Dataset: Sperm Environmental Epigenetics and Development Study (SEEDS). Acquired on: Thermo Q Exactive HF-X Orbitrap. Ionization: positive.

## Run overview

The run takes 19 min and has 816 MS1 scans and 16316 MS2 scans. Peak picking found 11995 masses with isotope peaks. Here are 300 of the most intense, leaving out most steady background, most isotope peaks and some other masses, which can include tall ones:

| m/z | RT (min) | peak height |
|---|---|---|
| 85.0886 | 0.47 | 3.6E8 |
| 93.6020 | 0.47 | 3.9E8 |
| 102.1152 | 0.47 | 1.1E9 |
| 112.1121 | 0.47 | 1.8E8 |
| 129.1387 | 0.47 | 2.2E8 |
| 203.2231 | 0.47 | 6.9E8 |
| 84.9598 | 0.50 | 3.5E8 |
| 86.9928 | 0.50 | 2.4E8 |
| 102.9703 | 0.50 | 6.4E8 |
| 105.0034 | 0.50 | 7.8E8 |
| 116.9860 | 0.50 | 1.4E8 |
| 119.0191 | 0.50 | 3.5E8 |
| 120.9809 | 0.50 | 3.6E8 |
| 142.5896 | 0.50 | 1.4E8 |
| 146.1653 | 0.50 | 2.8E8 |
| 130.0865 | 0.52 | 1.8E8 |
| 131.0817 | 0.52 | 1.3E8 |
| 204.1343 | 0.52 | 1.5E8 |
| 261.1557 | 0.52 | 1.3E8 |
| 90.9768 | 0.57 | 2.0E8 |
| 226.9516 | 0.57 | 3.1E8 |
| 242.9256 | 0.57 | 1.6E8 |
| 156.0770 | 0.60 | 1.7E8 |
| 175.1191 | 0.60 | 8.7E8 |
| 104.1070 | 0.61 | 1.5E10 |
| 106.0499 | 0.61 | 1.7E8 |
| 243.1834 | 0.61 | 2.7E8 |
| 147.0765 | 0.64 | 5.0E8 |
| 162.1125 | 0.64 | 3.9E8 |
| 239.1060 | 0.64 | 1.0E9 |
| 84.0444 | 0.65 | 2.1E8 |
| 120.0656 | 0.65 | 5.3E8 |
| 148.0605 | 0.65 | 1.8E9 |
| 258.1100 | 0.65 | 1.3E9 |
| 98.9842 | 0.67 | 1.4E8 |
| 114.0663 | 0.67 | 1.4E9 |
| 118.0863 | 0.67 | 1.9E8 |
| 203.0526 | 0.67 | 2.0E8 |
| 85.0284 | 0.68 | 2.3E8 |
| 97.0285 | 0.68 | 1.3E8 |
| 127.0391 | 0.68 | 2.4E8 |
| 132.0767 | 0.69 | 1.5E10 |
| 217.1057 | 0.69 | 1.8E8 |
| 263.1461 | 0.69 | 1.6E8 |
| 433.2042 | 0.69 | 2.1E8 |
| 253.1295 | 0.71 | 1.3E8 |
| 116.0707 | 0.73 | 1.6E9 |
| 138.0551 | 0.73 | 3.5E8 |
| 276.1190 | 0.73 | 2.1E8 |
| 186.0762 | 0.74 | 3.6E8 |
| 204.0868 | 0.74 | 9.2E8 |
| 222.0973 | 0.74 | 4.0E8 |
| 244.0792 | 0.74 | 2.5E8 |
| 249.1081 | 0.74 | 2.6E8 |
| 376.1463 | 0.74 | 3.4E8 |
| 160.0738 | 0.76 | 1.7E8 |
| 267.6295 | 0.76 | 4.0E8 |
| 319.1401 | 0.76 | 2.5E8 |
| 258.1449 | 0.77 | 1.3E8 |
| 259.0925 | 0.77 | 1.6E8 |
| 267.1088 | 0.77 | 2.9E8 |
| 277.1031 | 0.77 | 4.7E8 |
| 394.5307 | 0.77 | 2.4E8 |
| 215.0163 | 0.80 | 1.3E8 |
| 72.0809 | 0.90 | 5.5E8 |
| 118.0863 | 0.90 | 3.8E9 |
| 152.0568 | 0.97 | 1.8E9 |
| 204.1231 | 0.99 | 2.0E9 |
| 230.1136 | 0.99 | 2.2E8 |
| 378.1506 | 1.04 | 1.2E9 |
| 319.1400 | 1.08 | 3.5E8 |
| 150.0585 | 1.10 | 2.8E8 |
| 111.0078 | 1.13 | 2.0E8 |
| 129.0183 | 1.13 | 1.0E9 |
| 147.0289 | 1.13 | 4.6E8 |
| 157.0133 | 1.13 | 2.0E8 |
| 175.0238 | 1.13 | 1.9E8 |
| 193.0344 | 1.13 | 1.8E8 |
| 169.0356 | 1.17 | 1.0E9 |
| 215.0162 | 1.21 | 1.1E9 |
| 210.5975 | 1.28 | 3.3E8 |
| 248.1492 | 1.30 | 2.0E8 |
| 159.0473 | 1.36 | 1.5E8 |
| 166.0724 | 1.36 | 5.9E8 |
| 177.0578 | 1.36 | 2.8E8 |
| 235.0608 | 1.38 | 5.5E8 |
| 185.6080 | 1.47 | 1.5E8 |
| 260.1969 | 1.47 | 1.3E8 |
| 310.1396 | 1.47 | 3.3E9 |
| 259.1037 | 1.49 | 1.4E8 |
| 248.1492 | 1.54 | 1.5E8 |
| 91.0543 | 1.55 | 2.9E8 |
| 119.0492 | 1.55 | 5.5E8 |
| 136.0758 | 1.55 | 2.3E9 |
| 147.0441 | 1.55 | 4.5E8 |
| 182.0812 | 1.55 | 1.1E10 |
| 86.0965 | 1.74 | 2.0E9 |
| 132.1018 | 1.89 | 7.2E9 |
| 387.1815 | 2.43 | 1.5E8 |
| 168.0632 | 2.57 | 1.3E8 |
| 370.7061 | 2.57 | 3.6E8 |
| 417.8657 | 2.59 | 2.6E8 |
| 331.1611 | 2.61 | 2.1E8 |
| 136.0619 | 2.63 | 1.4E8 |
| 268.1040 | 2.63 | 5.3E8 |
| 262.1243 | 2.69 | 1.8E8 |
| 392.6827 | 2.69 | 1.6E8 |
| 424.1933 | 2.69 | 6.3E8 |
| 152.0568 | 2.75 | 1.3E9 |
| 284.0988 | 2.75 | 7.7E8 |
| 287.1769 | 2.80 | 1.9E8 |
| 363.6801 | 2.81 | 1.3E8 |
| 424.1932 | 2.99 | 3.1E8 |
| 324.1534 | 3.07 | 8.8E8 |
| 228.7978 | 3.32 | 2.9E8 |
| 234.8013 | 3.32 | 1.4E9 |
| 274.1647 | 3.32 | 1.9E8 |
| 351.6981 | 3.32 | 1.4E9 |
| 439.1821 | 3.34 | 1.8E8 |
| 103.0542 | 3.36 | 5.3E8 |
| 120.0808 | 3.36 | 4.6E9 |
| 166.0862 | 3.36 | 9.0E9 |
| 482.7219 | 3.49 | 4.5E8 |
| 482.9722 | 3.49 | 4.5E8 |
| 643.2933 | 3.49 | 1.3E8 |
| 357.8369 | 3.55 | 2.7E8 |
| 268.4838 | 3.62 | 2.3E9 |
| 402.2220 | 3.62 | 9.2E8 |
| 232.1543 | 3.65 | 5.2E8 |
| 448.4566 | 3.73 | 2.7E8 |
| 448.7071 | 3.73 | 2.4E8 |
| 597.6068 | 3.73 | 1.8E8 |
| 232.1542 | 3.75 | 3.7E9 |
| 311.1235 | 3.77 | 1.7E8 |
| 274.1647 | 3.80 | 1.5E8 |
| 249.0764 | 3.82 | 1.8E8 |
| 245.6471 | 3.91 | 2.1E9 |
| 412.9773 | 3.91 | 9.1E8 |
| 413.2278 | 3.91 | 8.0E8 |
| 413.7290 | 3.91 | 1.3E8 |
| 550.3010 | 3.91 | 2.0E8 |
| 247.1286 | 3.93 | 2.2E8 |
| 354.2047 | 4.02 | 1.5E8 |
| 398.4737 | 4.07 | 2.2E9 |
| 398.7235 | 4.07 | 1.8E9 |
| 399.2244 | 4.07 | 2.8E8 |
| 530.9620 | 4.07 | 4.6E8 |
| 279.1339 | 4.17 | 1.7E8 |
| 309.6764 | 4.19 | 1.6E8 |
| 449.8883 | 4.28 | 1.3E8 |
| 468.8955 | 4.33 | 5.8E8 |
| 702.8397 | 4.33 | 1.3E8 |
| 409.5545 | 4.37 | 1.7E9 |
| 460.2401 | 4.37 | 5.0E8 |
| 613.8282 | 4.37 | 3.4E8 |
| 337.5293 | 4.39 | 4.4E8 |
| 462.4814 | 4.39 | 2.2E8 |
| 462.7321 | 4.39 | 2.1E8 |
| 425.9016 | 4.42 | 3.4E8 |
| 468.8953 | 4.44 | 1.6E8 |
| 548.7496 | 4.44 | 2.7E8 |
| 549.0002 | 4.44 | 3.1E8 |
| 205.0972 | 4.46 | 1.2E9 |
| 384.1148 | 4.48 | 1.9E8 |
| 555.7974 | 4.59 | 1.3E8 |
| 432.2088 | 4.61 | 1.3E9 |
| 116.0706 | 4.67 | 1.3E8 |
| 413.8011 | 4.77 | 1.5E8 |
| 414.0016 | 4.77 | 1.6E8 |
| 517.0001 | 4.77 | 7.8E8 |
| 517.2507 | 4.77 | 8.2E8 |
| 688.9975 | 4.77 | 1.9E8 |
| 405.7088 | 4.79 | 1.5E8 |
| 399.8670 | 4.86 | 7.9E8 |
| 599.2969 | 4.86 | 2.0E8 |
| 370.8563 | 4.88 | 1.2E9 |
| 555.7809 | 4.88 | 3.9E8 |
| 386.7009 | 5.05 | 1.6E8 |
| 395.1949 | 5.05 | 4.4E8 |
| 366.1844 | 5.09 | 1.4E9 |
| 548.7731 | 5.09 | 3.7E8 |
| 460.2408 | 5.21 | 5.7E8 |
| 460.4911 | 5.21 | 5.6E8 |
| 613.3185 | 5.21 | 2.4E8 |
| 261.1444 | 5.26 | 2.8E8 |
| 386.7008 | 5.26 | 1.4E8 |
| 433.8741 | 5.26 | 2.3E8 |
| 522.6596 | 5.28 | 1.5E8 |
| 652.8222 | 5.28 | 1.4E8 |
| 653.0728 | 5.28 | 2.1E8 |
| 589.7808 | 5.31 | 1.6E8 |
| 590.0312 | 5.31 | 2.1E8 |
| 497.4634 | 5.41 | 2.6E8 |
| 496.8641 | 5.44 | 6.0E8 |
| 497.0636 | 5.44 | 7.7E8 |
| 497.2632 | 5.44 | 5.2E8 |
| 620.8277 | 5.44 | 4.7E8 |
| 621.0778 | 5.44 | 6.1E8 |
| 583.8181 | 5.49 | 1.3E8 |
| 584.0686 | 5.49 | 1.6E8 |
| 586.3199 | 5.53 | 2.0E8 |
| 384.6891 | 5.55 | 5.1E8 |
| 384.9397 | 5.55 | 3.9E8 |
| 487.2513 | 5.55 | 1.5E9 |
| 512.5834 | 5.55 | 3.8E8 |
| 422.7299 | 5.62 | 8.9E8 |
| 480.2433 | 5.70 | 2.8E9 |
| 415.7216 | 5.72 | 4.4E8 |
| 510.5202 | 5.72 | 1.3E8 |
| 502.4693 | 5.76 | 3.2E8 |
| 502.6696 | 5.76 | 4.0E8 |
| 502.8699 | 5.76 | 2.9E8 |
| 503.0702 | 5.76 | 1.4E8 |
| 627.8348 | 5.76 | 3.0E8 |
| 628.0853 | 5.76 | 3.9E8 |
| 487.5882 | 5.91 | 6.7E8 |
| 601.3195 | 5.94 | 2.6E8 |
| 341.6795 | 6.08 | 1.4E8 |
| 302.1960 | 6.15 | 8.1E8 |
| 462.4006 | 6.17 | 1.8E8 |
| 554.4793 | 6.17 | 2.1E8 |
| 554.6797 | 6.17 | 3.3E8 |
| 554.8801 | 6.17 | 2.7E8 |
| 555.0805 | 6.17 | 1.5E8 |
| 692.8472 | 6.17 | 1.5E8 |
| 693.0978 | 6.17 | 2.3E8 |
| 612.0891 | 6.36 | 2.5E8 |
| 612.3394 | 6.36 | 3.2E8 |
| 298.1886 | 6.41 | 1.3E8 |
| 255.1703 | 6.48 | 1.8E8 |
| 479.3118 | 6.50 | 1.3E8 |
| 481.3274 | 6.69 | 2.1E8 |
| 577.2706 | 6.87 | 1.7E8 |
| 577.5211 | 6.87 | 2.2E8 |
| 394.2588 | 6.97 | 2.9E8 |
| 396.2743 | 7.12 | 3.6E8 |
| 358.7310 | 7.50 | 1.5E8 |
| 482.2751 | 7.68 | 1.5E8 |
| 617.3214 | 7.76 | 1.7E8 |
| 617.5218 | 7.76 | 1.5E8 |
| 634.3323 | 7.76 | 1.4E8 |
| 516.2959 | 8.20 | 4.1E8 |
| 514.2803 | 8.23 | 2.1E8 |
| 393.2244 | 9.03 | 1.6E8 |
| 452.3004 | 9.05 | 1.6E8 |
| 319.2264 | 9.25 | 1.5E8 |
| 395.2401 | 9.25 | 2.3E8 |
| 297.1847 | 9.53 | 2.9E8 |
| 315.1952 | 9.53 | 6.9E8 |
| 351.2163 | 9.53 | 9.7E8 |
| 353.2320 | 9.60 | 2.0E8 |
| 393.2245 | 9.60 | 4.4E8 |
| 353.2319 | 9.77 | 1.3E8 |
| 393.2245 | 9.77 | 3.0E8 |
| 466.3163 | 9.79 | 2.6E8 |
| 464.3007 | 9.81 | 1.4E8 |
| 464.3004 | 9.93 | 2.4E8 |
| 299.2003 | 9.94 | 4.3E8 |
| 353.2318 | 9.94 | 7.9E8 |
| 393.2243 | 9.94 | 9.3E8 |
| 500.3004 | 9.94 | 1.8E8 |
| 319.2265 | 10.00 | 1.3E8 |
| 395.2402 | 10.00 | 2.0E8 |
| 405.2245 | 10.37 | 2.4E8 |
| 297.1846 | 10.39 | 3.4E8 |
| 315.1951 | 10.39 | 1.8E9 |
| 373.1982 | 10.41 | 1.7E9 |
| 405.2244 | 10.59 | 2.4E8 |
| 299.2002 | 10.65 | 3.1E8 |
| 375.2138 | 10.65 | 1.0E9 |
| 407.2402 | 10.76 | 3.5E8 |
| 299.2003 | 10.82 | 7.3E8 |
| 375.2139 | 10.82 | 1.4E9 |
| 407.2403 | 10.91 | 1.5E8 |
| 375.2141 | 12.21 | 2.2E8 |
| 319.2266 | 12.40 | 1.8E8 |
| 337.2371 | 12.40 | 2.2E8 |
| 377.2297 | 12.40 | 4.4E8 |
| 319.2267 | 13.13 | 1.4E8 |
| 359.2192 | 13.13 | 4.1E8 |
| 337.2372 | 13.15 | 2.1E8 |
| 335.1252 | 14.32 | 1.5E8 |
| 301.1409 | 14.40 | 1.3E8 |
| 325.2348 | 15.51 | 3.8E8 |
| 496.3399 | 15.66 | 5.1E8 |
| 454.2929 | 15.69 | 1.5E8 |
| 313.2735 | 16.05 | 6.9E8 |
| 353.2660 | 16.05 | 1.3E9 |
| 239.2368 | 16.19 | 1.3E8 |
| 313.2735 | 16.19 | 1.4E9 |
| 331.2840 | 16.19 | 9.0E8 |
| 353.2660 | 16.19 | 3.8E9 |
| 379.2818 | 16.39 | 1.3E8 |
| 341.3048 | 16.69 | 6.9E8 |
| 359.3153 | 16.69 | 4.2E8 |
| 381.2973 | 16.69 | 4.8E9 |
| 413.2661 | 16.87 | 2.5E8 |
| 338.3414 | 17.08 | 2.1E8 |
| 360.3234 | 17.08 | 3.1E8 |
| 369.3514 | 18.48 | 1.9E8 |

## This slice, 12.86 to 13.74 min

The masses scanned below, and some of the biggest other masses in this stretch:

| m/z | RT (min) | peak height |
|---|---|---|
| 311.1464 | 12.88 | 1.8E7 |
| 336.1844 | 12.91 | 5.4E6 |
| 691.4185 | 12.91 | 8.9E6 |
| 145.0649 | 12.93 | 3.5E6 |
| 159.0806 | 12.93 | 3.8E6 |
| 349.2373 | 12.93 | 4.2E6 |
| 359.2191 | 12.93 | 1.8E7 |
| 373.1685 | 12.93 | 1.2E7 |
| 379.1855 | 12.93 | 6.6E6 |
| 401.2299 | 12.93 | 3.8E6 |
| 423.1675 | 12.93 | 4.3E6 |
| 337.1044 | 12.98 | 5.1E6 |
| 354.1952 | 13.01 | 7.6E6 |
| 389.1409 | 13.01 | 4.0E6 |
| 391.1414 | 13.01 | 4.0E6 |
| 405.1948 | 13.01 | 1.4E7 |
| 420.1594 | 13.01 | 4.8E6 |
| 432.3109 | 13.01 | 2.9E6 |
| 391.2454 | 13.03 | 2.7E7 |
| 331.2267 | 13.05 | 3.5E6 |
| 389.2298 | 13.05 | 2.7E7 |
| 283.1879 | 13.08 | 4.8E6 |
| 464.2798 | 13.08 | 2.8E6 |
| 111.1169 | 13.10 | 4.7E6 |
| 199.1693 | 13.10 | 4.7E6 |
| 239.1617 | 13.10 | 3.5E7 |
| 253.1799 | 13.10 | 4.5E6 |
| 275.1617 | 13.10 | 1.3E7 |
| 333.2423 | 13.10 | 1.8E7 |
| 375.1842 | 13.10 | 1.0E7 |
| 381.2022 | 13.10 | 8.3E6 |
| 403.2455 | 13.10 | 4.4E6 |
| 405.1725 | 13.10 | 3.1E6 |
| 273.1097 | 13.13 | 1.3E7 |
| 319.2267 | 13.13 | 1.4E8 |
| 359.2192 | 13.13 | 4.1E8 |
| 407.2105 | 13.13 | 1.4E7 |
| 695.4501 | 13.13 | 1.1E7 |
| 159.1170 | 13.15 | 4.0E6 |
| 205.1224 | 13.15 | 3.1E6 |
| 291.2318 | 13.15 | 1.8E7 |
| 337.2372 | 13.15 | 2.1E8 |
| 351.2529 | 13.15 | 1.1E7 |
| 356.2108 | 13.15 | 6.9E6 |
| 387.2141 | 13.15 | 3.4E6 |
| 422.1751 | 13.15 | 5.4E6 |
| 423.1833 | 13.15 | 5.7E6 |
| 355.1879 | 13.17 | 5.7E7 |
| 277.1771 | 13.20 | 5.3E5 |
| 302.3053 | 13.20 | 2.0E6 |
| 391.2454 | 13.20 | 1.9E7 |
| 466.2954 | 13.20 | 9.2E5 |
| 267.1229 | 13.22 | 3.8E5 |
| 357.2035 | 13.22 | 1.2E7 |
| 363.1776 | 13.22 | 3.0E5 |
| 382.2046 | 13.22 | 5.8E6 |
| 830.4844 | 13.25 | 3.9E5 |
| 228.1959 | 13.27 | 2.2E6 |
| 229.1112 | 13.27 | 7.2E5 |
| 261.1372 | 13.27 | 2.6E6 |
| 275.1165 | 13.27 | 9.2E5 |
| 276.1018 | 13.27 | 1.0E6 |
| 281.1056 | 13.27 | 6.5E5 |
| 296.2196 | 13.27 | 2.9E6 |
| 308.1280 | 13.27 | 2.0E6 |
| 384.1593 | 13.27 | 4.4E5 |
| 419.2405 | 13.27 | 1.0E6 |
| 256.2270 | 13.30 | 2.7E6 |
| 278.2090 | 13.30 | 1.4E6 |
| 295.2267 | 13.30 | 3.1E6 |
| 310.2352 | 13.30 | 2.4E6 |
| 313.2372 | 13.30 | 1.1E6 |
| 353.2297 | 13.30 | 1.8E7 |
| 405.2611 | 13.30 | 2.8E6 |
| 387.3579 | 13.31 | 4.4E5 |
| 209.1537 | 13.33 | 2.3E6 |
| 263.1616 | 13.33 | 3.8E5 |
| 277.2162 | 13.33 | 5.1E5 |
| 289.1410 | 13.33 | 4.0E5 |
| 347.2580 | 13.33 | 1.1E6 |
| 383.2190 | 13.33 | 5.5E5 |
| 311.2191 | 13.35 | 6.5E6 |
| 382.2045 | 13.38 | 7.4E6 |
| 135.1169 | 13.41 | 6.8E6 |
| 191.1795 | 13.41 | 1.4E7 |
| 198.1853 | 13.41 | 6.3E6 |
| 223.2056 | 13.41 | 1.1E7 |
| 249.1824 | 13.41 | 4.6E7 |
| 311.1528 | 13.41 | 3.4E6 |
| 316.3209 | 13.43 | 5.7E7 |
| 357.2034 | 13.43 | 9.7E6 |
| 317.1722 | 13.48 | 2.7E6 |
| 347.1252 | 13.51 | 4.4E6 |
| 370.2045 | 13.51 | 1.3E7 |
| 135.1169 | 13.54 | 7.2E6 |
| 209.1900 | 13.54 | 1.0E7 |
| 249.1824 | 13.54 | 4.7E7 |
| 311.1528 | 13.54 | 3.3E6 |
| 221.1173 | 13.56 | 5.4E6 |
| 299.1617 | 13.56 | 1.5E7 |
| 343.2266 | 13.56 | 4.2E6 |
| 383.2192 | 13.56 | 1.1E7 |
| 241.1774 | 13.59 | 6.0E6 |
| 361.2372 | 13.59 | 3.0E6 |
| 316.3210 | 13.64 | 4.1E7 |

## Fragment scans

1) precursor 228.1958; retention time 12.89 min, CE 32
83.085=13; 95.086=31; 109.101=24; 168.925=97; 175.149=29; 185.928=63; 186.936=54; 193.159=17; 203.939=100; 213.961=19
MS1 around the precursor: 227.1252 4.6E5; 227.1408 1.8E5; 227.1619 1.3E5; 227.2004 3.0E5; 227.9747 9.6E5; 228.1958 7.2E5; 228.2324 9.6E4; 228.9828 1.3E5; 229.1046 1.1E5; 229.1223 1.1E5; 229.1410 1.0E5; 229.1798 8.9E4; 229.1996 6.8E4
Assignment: Tentative composition C13H26NO2+. The call may need more than this one scan. Some main peaks are unassigned, so the spectrum may be mixed. The spectrum may be mixed.

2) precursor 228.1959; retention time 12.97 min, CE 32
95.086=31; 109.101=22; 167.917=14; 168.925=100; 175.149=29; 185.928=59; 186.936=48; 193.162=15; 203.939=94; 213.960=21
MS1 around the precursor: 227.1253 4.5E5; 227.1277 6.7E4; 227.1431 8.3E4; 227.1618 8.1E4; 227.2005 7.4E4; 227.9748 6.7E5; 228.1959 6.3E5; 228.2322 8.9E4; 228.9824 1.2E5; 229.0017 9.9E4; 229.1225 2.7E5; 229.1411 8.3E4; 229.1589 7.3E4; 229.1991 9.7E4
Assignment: Tentative composition C13H26NO2+. This ion alone may not settle the call. Some main peaks are unassigned, so the spectrum may be mixed. The spectrum may be mixed.

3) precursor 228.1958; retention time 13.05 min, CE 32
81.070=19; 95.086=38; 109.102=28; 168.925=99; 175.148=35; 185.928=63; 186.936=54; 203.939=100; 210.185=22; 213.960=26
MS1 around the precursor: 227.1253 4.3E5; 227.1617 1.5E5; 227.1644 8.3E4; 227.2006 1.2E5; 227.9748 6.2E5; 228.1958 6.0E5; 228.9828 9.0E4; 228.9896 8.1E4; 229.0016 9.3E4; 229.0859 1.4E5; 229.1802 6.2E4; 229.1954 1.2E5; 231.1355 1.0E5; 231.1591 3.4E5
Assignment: Ion formula C13H26NO2+; adduct and structure open. Some main peaks are unassigned, so the spectrum may be mixed. The spectrum may be mixed.

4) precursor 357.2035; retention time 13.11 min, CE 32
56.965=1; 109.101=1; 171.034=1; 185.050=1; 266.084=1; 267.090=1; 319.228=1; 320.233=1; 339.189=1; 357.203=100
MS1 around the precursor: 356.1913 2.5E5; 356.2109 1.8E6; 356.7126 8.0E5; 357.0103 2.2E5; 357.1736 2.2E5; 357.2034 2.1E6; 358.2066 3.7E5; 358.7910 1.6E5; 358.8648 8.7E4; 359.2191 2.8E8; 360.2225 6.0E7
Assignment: Tentative composition C20H30NaO4+. A better scan would help confirm this.

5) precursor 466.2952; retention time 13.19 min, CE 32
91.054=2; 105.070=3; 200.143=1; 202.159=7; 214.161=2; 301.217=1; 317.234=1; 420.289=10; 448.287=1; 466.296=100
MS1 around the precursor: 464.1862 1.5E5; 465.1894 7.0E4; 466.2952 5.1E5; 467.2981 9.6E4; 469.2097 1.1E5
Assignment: Ion formula C29H40NO4+; adduct and structure open.
Assigned peaks:
91.054: C7H7+
105.070: C8H9+
200.143: C14H18N+
202.159: C14H20N+
301.217: C20H29O2+
317.234: C20H31NO2+•
420.289: C28H38NO2+
448.287: C29H38NO3+
466.296: precursor

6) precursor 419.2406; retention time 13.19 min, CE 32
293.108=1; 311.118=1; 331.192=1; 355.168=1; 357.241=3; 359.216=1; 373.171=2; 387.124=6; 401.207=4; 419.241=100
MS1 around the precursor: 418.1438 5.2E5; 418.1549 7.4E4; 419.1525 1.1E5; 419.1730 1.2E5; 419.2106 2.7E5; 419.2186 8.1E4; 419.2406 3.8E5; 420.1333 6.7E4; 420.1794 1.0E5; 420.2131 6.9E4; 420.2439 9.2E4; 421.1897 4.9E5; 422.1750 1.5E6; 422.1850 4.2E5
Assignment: Ion formula C22H36NaO6+; adduct and structure open. A better scan would help confirm this. The spectrum may be mixed.

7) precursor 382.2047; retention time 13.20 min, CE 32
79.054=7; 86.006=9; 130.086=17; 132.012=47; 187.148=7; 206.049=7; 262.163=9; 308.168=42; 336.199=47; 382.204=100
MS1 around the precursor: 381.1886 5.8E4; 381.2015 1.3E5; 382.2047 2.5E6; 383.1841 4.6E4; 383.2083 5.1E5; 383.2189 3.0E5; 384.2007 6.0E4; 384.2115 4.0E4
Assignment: Ion formula C20H32NO4S+; adduct and structure open.
Assigned peaks:
79.054: C6H7+
86.006: C3H4NS+
130.086: C6H12NO2+
132.012: C4H6NO2S+
187.148: C14H19+
206.049: C7H12NO4S+
262.163: C16H24NS+
308.168: C17H26NO2S+
336.199: C19H30NO2S+
382.204: precursor

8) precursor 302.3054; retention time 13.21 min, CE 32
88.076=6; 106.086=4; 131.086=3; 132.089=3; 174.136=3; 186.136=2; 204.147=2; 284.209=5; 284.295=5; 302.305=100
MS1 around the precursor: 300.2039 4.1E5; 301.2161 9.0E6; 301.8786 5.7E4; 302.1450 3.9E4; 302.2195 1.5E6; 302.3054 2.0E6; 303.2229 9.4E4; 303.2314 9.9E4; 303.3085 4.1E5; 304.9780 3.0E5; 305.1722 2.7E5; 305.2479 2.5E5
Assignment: Ion formula C18H40NO2+; adduct and structure open.

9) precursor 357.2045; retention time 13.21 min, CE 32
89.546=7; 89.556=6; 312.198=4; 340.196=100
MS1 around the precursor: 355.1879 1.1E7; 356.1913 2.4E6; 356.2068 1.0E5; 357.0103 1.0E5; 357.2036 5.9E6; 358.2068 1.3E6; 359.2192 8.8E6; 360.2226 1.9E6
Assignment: Tentative composition C20H30NaO4+. A better scan would help confirm this. Some main peaks are unassigned, so the spectrum may be mixed.

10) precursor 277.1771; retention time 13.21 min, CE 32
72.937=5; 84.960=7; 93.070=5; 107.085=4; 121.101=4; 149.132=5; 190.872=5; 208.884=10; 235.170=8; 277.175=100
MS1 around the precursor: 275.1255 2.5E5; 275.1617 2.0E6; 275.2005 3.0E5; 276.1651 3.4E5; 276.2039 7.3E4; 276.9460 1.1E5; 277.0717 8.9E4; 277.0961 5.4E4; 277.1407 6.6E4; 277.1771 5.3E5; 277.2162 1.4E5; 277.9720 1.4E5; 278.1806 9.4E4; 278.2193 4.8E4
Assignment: Likely inorganic or metal-containing ion. A better scan would help confirm this.

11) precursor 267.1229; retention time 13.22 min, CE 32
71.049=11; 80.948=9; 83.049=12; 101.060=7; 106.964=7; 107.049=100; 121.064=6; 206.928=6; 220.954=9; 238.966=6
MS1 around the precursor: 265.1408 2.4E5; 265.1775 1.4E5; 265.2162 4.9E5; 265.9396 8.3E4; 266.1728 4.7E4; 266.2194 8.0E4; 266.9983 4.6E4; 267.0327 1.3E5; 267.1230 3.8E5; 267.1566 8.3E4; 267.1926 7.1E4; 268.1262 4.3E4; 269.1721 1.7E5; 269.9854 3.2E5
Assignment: Candidate ion formulas, none certain: C14H19O5+, score 0.77. Under C14H19O5+: assigned product ions: 121.064 C8H9O+, 107.049 C7H7O+, 101.060 C5H9O2+, 83.049 C5H7O+, 71.049 C4H7O+.

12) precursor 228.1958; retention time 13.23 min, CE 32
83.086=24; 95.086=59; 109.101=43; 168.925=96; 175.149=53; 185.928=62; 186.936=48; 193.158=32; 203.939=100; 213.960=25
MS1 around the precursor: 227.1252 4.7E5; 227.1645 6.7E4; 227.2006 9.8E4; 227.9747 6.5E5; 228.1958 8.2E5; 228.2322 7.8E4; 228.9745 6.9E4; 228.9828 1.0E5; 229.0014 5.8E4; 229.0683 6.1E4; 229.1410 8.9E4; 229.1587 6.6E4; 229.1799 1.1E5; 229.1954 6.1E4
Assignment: Ion formula C13H26NO2+; adduct and structure open. The spectrum may be mixed.

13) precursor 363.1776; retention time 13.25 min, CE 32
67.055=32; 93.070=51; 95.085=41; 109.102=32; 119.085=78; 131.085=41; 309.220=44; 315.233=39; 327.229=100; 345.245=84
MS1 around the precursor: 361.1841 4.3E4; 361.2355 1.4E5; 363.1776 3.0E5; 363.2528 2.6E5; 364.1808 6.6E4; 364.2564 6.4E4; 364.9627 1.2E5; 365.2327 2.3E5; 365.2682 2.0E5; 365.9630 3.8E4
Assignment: Small ions: 109.102 C8H13+, 95.085 C7H11+, 93.070 C7H9+, 67.055 C5H7+.

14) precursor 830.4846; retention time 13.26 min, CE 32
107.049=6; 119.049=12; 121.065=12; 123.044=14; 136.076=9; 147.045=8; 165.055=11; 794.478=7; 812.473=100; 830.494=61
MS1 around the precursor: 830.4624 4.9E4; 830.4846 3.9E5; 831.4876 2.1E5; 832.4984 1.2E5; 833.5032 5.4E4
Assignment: Precursor loses H2O to 812.473. Small ions: 136.076 C8H10NO+, 123.044 C7H7O2+, 121.065 C8H9O+.

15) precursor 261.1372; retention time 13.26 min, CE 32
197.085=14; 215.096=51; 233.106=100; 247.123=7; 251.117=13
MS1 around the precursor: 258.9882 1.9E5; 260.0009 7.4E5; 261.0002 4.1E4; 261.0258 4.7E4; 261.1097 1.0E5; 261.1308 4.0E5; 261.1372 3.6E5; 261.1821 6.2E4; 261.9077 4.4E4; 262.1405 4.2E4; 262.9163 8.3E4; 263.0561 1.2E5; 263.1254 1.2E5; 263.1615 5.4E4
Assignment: Likely metal adduct ion. The spectrum may be mixed.

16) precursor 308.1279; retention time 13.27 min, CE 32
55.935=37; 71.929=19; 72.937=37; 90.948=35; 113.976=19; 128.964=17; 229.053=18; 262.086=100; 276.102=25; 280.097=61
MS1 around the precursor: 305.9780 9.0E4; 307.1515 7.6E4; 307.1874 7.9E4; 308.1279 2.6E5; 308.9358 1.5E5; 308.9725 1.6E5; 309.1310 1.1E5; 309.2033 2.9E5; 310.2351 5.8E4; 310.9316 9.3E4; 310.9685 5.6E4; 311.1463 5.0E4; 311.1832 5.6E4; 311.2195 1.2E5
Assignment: Reads as iron adduct ion (FeC12H28O5+).

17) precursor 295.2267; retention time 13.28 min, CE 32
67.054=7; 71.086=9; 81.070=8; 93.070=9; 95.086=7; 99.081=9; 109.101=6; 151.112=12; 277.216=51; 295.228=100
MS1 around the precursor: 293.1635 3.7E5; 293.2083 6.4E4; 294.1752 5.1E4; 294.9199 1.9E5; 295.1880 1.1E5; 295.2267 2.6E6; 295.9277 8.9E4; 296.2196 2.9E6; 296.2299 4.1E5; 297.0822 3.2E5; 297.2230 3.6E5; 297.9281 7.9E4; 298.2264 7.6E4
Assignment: Ion formula C18H31O3+; adduct and structure open.
Assigned peaks:
67.054: C5H7+
71.086: C5H11+
81.070: C6H9+
93.070: C7H9+
95.086: C7H11+
99.081: C6H11O+
109.101: C8H13+
151.112: C10H15O+
277.216: C18H29O2+
295.228: precursor

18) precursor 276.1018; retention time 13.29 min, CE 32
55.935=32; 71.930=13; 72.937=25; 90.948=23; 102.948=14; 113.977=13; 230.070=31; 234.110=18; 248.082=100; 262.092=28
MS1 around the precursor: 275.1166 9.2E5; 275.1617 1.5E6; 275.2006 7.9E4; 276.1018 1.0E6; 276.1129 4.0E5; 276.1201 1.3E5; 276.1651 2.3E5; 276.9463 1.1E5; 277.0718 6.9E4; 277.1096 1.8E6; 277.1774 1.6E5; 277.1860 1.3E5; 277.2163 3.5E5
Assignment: Reads as iron adduct ion (FeC11H24O4+).

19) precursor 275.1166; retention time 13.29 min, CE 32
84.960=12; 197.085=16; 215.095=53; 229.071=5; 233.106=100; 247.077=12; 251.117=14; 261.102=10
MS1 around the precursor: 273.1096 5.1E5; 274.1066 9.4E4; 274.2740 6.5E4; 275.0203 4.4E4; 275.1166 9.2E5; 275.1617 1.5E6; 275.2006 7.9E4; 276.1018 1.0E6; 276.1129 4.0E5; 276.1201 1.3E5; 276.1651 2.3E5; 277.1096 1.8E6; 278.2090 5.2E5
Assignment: Precursor loses C2H2O to 233.106, C2H4O2 to 215.095. The spectrum may be mixed.

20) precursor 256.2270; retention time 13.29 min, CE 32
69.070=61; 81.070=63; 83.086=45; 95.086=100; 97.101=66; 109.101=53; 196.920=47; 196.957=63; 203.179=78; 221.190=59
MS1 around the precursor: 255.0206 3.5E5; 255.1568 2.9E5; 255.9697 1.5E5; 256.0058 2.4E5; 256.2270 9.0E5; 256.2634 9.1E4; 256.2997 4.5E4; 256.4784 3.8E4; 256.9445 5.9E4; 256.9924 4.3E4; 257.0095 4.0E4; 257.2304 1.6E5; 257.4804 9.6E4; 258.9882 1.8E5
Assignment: Ion formula C15H30NO2+; adduct and structure open.
Assigned peaks:
69.070: C5H9+
81.070: C6H9+
83.086: C6H11+
95.086: C7H11+
97.101: C7H13+
109.101: C8H13+
203.179: C15H23+
221.190: C15H25O+

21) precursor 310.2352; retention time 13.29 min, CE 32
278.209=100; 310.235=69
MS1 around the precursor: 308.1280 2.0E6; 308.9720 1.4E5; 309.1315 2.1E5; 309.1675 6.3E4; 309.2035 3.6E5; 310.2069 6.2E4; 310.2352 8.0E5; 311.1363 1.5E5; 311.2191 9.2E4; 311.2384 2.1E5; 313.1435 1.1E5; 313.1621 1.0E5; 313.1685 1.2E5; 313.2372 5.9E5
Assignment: [M+Na]+ of C16H33NO3; a weak lead is Lauryl diethanolamide, CCCCCCCCCCCC(=O)N(CCO)CCO or something close to it. This ion alone may not settle the call.
Assigned peaks:
278.209: C15H29NNaO2+
310.235: precursor

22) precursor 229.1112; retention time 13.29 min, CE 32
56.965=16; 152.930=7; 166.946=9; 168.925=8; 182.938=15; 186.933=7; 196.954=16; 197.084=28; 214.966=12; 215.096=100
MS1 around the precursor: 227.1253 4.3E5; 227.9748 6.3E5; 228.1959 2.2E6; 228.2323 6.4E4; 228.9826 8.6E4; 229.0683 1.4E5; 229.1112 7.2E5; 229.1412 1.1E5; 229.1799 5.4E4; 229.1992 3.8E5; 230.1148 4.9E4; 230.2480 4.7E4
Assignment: Unknown. The spectrum may be mixed.

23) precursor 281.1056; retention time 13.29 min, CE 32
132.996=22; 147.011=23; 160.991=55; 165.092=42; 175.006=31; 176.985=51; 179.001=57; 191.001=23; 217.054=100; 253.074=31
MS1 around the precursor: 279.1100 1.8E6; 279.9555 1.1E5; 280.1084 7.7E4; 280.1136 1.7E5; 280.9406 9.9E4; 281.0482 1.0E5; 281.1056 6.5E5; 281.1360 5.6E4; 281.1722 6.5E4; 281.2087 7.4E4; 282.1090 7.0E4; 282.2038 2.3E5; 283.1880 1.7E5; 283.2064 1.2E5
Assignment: Candidate ion formulas, none certain: C11H21O6S+, score 0.42. Precursor loses C2H4 to 253.074. Small ions: 165.092 C10H13O2+.

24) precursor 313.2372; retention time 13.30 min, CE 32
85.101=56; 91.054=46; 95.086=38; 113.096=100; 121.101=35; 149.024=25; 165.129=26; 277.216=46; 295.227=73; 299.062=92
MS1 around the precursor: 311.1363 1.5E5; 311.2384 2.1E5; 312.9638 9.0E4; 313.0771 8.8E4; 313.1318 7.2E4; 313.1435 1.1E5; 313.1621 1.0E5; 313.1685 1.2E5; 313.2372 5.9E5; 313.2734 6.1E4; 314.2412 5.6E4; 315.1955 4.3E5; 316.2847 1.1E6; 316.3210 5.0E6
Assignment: Precursor loses H2O to 295.227, 2 H2O to 277.216. Small ions: 121.101 C9H13+, 113.096 C7H13O+, 95.086 C7H11+, 91.054 C7H7+, 85.101 C6H13+. Commonly read as 91.054 (benzyl or tropylium), though other structures fit. The spectrum may be mixed.

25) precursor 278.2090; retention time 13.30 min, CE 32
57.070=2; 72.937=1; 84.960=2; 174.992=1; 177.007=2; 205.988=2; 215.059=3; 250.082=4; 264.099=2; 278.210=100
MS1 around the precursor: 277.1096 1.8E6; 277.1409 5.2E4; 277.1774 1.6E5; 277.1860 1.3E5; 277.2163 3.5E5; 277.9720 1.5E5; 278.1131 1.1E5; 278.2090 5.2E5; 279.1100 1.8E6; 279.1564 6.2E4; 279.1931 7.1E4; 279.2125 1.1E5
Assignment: Comes out with scan 21, which has this ion among its fragments, so it may be a piece formed before the scan. From this scan alone: Ion formula C15H29NNaO2+; adduct and structure open. This ion alone may not settle the call.

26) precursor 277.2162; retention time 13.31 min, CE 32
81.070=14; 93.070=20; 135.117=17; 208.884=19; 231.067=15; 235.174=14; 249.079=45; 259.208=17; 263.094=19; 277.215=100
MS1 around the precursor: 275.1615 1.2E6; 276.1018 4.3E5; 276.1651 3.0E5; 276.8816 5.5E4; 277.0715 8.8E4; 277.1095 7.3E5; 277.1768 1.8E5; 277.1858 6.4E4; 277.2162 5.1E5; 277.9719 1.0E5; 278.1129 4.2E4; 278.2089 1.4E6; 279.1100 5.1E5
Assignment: Comes out with scan 17, whose fragments include this mass, so it may be a piece broken off in the ion source. Going by this scan only: Ion formula C18H29O2+; adduct and structure open. The spectrum may be mixed.
Assigned peaks:
81.070: C6H9+
93.070: C7H9+
135.117: C10H15+
277.215: precursor

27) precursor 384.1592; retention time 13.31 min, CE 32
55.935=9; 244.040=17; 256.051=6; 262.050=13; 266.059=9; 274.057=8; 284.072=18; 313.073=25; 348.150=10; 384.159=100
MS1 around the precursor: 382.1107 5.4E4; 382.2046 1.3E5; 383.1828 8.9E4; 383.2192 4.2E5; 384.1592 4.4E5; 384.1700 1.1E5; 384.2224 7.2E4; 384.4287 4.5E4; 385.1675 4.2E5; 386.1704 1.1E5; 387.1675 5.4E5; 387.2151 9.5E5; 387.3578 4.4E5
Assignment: Reads as iron adduct ion (FeC18H32O5+).

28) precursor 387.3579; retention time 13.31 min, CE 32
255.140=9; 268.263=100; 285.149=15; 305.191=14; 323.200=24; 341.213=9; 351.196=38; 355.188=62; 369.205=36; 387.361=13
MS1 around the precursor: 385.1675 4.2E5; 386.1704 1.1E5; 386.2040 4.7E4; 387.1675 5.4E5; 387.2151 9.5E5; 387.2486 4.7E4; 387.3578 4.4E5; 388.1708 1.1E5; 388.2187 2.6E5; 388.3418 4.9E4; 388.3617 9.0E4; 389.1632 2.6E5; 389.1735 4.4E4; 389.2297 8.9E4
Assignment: Ion formula C22H47N2O3+; adduct and structure open. A better scan would help confirm this. The spectrum may be mixed.

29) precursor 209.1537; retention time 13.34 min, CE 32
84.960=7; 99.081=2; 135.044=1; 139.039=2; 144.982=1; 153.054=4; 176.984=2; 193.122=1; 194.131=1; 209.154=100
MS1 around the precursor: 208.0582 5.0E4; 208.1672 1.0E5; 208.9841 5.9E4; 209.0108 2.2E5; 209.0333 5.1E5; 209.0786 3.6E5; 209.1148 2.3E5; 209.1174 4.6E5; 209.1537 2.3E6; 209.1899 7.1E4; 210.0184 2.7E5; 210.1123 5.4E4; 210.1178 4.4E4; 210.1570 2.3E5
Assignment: Tentative composition C13H21O2+. The call may need more than this one scan.

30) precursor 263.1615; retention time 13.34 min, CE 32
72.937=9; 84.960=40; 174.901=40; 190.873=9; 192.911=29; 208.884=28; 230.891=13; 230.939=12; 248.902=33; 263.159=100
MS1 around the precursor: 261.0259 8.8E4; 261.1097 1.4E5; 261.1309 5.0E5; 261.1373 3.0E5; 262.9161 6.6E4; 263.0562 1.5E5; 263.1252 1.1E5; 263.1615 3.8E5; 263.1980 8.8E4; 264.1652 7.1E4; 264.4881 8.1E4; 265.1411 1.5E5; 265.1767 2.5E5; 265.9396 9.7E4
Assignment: Likely inorganic or metal-containing ion. The spectrum may be mixed.

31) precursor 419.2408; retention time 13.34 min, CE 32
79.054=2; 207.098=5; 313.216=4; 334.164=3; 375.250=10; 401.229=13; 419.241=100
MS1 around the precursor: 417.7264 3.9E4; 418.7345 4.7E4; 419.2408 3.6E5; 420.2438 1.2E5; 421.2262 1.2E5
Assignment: Ion C22H36NaO6+, likely [M+Na]+ of C22H36O6; structure open.
Assigned peaks:
79.054: C6H7+
207.098: C10H16NaO3+
313.216: C21H29O2+
375.250: C21H36NaO4+
401.229: C22H34NaO5+
419.241: precursor

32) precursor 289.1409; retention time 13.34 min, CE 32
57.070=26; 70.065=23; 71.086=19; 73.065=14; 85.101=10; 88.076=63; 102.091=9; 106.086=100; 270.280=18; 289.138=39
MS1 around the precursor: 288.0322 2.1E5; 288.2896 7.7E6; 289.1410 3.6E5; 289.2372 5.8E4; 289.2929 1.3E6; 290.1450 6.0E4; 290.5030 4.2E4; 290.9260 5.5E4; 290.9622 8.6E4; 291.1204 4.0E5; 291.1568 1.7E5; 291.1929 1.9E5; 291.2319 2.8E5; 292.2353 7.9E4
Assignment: Small ions: 106.086 C4H12NO2+, 102.091 C5H12NO+, 88.076 C4H10NO+, 85.101 C6H13+, 73.065 C4H9O+, 71.086 C5H11+, 70.065 C4H8N+, 57.070 C4H9+. Commonly read as 70.065 (proline immonium), though other structures fit. The spectrum may be mixed.

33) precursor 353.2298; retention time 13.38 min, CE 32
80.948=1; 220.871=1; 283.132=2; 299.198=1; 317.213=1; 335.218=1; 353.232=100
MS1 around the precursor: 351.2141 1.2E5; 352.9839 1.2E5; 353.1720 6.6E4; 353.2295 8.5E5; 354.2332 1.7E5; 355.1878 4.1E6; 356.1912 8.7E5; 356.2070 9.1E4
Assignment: Tentative composition C18H34NaO5+. A better scan would help confirm this.

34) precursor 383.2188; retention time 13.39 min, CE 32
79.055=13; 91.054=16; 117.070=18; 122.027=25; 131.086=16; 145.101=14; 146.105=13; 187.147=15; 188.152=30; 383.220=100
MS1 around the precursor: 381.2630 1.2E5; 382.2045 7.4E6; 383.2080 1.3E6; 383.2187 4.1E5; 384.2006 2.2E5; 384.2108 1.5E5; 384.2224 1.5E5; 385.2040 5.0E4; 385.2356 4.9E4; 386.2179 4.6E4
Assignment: Ion formula C22H32NaO4+; adduct and structure open. This ion alone may not settle the call. The spectrum may be mixed.

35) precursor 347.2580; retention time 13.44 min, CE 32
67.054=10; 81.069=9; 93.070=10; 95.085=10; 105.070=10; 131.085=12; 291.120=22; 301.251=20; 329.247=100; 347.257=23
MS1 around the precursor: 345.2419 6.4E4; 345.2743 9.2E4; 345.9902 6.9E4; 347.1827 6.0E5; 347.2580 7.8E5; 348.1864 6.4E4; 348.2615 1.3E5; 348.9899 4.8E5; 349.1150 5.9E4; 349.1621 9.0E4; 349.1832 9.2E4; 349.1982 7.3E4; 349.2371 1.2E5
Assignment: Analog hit: Prostaglandin A1 | CCCCCC(O)C=CC1C=CC(=O)C1CCCCCCC(=O)O | [M+H-H2O]+ | delta +28.0313 | +C2H4. That gives C22H35O3+. The scaffold is a hypothesis.
Assigned peaks:
67.054: C5H7+
81.069: C6H9+
93.070: C7H9+
95.085: C7H11+
105.070: C8H9+
131.085: C10H11+
329.247: C22H33O2+
347.257: precursor

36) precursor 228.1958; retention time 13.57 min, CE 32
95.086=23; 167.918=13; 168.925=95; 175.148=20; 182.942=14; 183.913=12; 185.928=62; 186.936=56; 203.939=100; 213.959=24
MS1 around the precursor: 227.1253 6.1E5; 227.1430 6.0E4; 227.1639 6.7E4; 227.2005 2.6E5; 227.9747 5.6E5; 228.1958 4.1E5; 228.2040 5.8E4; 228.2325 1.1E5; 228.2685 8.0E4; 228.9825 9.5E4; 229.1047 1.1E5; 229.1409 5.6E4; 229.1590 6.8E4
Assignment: Tentative composition C13H26NO2+. Some main peaks are unassigned, so the spectrum may be mixed. The spectrum may be mixed.

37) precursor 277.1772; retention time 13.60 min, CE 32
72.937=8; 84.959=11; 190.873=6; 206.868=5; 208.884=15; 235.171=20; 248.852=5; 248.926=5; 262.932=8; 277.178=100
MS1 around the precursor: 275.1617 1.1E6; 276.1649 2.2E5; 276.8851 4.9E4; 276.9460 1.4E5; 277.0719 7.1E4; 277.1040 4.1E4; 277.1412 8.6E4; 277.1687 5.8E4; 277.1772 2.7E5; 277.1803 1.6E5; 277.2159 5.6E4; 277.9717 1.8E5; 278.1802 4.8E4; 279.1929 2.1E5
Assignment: Ion formula C15H26NaO3+; adduct and structure open. This ion alone may not settle the call. The spectrum may be mixed.

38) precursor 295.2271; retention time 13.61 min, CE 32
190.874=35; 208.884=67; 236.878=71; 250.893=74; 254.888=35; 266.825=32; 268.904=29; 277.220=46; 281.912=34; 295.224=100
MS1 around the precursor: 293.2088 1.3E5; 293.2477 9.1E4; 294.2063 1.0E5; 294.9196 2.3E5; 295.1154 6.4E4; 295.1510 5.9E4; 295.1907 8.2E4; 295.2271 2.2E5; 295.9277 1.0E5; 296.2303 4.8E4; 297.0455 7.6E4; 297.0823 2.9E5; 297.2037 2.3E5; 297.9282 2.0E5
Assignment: No confident match or formula. The spectrum may be mixed.

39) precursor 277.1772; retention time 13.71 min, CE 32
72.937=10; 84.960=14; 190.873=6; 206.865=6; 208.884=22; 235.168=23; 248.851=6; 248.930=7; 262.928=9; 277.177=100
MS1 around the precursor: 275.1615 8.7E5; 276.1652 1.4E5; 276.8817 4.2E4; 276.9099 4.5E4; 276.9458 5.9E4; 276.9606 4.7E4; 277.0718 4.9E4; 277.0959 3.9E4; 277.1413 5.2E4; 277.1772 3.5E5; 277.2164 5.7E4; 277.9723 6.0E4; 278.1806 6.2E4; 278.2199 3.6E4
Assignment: Likely inorganic or metal-containing ion. The spectrum may be mixed.

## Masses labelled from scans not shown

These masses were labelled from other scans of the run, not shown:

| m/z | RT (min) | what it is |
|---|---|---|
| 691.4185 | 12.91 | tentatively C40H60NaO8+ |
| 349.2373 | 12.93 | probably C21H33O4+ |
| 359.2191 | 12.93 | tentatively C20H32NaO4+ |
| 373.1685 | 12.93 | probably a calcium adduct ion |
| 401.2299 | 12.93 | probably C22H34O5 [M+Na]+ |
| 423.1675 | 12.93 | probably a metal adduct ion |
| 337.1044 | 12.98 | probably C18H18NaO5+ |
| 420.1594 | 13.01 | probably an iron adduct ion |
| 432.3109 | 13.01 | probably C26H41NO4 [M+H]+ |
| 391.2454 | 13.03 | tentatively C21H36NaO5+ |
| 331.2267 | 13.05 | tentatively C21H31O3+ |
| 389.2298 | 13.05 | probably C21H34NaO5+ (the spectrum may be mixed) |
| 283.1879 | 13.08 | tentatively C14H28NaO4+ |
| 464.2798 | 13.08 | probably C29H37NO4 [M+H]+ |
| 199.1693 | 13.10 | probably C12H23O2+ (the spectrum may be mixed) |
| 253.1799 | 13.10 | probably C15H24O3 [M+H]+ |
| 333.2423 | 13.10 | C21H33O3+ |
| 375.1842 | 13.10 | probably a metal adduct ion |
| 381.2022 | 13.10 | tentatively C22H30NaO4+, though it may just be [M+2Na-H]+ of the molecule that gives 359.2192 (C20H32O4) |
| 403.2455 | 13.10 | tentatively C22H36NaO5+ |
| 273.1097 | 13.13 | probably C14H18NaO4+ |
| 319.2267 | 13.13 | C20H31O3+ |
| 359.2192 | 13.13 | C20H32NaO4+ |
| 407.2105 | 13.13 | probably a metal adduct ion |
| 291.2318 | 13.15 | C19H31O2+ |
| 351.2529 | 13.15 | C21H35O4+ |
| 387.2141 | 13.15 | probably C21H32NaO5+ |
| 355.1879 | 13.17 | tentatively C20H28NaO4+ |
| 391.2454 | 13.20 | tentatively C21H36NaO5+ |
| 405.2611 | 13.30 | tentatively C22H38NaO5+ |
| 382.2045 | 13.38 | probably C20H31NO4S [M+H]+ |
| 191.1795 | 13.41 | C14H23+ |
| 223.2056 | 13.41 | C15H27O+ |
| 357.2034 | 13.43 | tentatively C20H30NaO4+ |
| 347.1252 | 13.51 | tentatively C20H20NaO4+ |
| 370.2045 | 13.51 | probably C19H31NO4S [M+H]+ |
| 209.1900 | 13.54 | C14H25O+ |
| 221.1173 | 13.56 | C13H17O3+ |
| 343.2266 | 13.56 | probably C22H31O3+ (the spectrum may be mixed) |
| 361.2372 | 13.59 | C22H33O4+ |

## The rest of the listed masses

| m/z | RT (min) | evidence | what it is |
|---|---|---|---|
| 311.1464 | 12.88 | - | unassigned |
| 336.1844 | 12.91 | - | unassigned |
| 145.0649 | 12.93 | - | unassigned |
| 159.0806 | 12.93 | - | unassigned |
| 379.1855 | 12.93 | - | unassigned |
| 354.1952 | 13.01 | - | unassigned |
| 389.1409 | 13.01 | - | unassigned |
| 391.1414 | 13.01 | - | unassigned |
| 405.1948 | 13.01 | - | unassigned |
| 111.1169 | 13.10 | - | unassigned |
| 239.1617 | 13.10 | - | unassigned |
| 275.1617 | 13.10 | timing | probably [M+Na]+ of the molecule that gives 253.1799 (C15H24O3) |
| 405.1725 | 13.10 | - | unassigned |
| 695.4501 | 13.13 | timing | probably [2M+Na]+ of the molecule that gives 359.2192 (C20H32O4) |
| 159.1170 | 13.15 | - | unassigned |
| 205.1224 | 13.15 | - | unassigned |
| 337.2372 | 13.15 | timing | probably [M+H]+ of the molecule that gives 359.2192 (C20H32O4) |
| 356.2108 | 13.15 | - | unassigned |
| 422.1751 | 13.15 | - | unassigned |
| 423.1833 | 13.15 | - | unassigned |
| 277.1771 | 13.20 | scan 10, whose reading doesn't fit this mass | unassigned |
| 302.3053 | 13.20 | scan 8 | probably C18H40NO2+ |
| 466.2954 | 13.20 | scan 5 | C29H40NO4+ |
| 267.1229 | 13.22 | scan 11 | unassigned |
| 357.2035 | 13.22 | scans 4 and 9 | tentatively C20H30NaO4+ |
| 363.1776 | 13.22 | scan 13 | unassigned |
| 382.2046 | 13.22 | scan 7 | C20H32NO4S+ |
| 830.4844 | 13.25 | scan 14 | unassigned |
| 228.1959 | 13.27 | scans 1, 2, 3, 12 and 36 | tentatively C13H26NO2+ (the spectrum may be mixed) |
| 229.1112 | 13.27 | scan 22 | unassigned |
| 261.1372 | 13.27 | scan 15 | probably a metal adduct ion |
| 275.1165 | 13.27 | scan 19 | unassigned |
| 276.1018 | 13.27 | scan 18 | probably an iron adduct ion |
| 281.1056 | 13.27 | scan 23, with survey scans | probably an isotope peak of 279.1100 |
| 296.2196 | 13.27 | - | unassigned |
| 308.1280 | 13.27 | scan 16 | probably an iron adduct ion |
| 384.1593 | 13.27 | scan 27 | probably an iron adduct ion |
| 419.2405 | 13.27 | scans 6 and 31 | probably C22H36O6 [M+Na]+ |
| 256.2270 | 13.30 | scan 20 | C15H30NO2+ |
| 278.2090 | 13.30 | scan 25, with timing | C15H29NNaO2+, probably an in-source fragment of the molecule that gives 310.2352 (tentatively Lauryl diethanolamide or an isomer), usually a lab contaminant |
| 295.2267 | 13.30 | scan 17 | C18H31O3+ |
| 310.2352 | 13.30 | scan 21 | tentatively Lauryl diethanolamide or an isomer, C16H33NO3 [M+Na]+, usually a lab contaminant |
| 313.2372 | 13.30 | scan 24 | unassigned |
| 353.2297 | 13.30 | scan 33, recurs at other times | tentatively C18H34NaO5+ (perhaps background, or a peak's tail) |
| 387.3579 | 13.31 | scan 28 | probably C22H47N2O3+ (the spectrum may be mixed) |
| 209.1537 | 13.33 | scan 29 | tentatively C13H21O2+ |
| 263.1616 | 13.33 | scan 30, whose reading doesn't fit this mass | unassigned |
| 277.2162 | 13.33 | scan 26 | C18H29O2+ (the spectrum may be mixed) |
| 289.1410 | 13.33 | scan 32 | unassigned |
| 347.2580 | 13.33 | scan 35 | C22H35O3+ |
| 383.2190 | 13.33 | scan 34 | probably C22H32NaO4+ (the spectrum may be mixed) |
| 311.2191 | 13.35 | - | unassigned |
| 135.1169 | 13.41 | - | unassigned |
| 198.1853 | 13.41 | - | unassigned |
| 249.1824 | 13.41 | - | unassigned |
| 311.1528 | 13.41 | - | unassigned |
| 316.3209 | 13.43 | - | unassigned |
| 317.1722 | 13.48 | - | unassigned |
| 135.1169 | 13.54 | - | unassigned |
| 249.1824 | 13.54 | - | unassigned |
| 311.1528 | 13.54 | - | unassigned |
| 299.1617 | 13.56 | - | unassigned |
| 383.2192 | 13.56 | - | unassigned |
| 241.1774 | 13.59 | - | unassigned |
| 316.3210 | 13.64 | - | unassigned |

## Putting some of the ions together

- At 13.10 min, 2 masses probably come from one molecule, C15H24O3: 253.1799 [M+H]+ and 275.1617 [M+Na]+.
- At 13.13 min, 3 masses probably come from one molecule, C20H32O4: 359.2192 [M+Na]+, 337.2372 [M+H]+ and 695.4501 [2M+Na]+.
- At 13.30 min, 2 masses probably come from one molecule, tentatively Lauryl diethanolamide or an isomer (C16H33NO3), usually a lab contaminant: 310.2352 [M+Na]+ and 278.2090 fragment.